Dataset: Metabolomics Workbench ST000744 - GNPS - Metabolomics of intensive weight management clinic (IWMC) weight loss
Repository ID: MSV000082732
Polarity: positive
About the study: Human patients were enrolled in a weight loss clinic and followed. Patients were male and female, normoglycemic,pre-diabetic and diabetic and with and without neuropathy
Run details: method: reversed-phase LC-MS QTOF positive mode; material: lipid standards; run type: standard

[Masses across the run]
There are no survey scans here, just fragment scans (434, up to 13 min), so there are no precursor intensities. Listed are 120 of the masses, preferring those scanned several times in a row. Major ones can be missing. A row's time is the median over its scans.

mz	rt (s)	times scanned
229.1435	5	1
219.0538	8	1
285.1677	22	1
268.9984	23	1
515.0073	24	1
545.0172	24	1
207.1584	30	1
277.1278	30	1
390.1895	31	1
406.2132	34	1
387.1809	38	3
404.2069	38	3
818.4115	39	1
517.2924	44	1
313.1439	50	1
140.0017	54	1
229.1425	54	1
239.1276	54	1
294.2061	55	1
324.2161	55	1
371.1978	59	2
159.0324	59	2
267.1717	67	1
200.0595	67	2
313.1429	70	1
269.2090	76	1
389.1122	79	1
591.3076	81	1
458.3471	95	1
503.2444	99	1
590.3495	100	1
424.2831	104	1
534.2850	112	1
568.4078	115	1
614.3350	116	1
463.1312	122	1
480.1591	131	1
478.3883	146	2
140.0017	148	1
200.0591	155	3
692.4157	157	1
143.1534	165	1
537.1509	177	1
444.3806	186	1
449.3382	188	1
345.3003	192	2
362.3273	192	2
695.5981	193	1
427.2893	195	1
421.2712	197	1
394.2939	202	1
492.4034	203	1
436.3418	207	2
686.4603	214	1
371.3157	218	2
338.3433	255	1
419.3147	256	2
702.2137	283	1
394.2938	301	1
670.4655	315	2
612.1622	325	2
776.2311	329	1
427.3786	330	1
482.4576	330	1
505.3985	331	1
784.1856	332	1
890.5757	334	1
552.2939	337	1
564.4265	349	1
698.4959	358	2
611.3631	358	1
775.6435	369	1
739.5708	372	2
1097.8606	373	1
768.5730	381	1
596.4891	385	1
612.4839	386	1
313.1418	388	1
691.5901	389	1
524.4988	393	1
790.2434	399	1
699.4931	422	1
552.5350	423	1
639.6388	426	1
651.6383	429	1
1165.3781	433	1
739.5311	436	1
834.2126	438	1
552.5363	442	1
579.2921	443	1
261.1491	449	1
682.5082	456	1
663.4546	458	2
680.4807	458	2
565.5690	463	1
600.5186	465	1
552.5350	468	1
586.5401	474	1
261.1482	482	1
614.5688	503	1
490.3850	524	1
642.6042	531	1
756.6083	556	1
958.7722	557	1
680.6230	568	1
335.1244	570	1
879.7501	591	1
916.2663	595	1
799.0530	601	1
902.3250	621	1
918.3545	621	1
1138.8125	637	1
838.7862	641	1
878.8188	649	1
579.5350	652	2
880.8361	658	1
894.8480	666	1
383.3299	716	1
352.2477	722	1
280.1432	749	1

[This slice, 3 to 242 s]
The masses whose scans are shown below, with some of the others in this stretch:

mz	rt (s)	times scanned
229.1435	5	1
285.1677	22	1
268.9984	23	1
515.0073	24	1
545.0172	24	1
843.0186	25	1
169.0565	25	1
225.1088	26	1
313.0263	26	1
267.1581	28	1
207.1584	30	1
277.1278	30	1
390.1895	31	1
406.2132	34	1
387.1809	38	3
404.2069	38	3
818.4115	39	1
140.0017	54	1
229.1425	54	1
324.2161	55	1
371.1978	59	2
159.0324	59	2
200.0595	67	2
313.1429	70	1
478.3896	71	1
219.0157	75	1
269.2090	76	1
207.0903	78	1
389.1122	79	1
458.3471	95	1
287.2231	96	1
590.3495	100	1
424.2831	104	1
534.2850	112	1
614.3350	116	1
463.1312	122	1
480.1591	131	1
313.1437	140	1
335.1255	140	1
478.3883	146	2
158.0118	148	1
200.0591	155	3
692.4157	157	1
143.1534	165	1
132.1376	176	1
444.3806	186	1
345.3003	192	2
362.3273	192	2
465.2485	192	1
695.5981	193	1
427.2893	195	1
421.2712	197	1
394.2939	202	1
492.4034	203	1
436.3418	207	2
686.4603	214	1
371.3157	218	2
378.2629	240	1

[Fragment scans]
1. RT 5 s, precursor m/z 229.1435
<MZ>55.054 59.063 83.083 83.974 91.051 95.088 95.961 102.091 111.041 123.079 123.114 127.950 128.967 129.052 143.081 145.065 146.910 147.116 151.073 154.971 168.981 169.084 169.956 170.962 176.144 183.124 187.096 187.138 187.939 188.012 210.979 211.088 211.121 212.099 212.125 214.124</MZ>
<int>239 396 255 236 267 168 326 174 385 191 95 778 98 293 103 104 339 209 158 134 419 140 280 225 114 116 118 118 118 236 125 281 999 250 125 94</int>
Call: Losses from the precursor: C3H6 to 187.096. Low-mass fragments fit 55.054 C4H7+.

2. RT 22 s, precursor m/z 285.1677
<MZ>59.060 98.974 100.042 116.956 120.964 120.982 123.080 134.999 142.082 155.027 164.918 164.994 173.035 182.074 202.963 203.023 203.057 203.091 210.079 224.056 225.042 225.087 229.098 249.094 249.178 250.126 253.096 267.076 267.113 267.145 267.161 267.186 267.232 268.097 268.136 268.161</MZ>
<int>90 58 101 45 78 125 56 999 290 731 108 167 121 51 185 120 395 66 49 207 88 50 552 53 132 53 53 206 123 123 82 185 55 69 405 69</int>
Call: Probably not a sample metabolite as such: calcium adduct ion, CaC13H29N2S+. Confidence 0.61.

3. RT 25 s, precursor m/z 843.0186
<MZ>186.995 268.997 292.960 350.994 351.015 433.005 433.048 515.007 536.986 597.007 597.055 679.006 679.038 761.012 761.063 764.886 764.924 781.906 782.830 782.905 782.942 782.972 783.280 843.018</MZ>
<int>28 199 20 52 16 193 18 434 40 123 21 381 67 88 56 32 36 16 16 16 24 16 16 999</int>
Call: Probably not a sample metabolite as such: salt cluster ion, C20H30O20Na11+. Confidence 0.83.

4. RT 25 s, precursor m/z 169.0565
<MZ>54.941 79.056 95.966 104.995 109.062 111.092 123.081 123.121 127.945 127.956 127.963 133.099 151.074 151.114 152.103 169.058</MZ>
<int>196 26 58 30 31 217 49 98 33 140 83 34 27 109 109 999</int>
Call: Low-mass fragments fit 123.081 C8H11O+.

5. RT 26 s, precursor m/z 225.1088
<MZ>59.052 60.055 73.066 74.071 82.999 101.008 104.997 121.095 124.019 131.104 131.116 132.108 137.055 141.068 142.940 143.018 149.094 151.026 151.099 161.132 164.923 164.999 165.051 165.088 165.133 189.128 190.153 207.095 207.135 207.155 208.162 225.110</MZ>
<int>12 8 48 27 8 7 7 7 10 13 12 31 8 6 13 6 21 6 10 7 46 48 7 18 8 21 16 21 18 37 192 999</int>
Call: Low-mass fragments fit 74.071 C2H8N3+, 73.066 C4H9O+.

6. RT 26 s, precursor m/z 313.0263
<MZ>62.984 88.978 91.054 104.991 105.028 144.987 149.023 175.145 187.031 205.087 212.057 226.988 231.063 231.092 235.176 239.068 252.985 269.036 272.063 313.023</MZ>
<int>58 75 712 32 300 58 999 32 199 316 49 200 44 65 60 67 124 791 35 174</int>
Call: Losses from the precursor: CO2 to 269.036. Low-mass fragments fit 91.054 C7H7+.

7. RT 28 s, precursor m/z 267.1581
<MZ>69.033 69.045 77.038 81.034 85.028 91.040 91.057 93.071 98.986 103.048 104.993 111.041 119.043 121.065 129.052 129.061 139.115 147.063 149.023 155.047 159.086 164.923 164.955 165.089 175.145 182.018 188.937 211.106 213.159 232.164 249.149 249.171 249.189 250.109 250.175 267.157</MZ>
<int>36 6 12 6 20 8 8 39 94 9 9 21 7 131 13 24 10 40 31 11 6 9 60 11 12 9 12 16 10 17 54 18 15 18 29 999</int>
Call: Low-mass fragments fit 121.065 C8H9O+, 91.040 C3H7O3+, 85.028 C4H5O2+, 77.038 C6H5+.

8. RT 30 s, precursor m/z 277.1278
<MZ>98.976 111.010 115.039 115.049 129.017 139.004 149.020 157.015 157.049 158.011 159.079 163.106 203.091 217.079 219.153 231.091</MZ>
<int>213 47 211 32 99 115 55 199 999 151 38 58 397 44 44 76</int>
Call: Low-mass fragments fit 115.039 C5H7O3+.

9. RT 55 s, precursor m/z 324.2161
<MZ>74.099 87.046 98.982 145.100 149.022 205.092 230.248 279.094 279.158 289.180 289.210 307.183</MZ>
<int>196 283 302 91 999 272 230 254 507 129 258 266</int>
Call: Losses from the precursor: C2H7N to 279.158. Low-mass fragments fit 145.100 C11H13+.

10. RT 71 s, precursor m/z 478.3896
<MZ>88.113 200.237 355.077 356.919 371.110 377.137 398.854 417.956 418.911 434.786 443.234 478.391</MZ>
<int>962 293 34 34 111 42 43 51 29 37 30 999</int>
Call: Best ion formula, uncertain: C29H52NO4+. Confidence 0.83. Likely class: Steroids and steroid derivatives.
Peak formulas, by exact mass: 478.391 C29H52NO4+ precursor | 200.237 C13H30N+ | 88.113 C5H14N+

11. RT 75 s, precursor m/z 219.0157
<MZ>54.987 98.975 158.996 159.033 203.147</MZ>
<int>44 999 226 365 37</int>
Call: Likely metal adduct ion. Confidence 0.66.

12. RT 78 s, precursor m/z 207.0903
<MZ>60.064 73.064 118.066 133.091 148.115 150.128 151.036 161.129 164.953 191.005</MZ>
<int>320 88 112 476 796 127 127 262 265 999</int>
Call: Losses from the precursor: C2H2O3 to 133.091. Low-mass fragments fit 118.066 C8H8N+.

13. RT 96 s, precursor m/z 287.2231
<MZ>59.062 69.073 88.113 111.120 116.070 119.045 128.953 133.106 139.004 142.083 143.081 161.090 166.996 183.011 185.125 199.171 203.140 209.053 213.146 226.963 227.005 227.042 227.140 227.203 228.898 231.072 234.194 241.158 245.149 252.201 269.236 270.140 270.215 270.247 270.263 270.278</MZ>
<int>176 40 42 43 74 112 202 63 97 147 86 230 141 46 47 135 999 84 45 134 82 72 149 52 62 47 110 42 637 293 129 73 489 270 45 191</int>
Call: Not annotated.

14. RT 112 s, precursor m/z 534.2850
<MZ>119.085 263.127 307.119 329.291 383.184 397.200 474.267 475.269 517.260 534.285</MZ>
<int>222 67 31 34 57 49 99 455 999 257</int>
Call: Losses from the precursor: NH3 to 517.260. Low-mass fragments fit 119.085 C9H11+.

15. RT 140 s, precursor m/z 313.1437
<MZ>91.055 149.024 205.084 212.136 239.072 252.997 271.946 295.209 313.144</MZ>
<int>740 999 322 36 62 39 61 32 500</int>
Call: [M+H]+ of C19H20O4; probably Benzyl butyl phthalate, CCCCOC(=O)c1ccccc1C(=O)OCc1ccccc1 or a near isomer. Confidence 0.81. Likely class: Benzene and substituted derivatives.
Peak formulas, by exact mass: 313.144 C19H21O4+ precursor | 239.072 C15H11O3+ (loss of C4H10O) | 149.024 C8H5O3+ | 91.055 C7H7+
Structure candidates for C19H20O4 [M+H]+, most likely first: Benzyl butyl phthalate, CCCCOC(=O)c1ccccc1C(=O)OCc1ccccc1 (0.45) | other (0.55)

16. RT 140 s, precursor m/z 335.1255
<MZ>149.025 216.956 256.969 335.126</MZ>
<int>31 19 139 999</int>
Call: Elutes with scan 15, and the two masses fit one molecule, C19H20O4, as [M+H]+ there and [M+Na]+ here. That would make the ion C19H20NaO4+.

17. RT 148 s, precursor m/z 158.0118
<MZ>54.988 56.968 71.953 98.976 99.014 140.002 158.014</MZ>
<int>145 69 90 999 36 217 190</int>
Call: Likely inorganic or metal-containing ion. Confidence 0.80.

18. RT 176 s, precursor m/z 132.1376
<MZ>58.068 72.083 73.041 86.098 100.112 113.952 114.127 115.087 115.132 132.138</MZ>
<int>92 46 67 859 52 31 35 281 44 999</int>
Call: Best ion formula, uncertain: C7H18NO+. This spectrum alone may not be enough to confirm it.

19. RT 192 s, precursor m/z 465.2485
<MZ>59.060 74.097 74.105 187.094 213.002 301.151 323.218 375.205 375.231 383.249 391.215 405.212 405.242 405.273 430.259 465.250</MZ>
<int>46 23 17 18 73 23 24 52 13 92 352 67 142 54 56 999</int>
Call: Low-mass fragments fit 74.097 C4H12N+, 59.060 C2H7N2+.

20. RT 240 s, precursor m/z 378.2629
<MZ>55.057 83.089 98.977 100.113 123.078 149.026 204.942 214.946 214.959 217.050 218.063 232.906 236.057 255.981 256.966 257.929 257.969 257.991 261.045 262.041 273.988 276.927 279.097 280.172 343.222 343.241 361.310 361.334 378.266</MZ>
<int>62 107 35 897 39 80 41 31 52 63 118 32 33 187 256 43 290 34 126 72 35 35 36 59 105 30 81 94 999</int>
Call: Best ion formula, uncertain: C22H36NO4+.

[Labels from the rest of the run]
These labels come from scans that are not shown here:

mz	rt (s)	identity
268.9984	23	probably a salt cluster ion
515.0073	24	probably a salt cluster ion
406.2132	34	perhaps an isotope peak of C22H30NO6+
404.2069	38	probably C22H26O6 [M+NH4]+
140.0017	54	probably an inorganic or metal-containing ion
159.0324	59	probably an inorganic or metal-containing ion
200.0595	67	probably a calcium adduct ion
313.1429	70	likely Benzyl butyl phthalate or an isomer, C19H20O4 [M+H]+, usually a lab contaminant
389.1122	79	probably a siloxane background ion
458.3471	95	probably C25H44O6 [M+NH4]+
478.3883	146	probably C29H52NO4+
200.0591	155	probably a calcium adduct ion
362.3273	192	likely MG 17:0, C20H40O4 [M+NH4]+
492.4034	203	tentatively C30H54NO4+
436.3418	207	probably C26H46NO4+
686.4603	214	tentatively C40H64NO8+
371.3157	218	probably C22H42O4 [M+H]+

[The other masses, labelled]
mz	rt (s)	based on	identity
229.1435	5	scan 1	unknown
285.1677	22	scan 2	probably a calcium adduct ion
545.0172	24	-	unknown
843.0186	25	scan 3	probably a salt cluster ion
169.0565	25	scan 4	unknown
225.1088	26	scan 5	unknown
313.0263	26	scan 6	unknown
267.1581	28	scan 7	unknown
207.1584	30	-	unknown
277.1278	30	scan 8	unknown
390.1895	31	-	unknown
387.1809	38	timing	probably [M+H]+ of the molecule that gives 404.2069 (C22H26O6)
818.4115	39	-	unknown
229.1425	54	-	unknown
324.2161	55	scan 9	unknown
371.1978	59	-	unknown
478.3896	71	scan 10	tentatively C29H52NO4+
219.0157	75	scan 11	probably a metal adduct ion
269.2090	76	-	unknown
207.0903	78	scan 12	unknown
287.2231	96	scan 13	unknown
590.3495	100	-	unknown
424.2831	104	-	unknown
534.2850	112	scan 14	unknown
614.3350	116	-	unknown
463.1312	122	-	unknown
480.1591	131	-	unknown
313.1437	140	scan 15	likely Benzyl butyl phthalate or an isomer, C19H20O4 [M+H]+, usually a lab contaminant
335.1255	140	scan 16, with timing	probably [M+Na]+ of the molecule that gives 313.1437 (likely Benzyl butyl phthalate or an isomer), usually a lab contaminant
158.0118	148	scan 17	probably an inorganic or metal-containing ion
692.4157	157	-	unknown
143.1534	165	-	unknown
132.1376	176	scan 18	tentatively C7H18NO+
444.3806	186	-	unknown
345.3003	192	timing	probably [M+H]+ of the molecule that gives 362.3273 (likely MG 17:0)
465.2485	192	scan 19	unknown
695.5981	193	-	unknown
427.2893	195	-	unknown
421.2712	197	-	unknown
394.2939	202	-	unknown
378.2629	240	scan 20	tentatively C22H36NO4+

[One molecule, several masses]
- At 38 s, 2 masses probably come from one molecule, C22H26O6: 404.2069 [M+NH4]+ and 387.1809 [M+H]+.
- At 140 s, 2 masses probably come from one molecule, likely Benzyl butyl phthalate or an isomer (C19H20O4), usually a lab contaminant: 313.1437 [M+H]+ and 335.1255 [M+Na]+.
- At 192 s, 2 masses probably come from one molecule, likely MG 17:0 (C20H40O4): 362.3273 [M+NH4]+ and 345.3003 [M+H]+.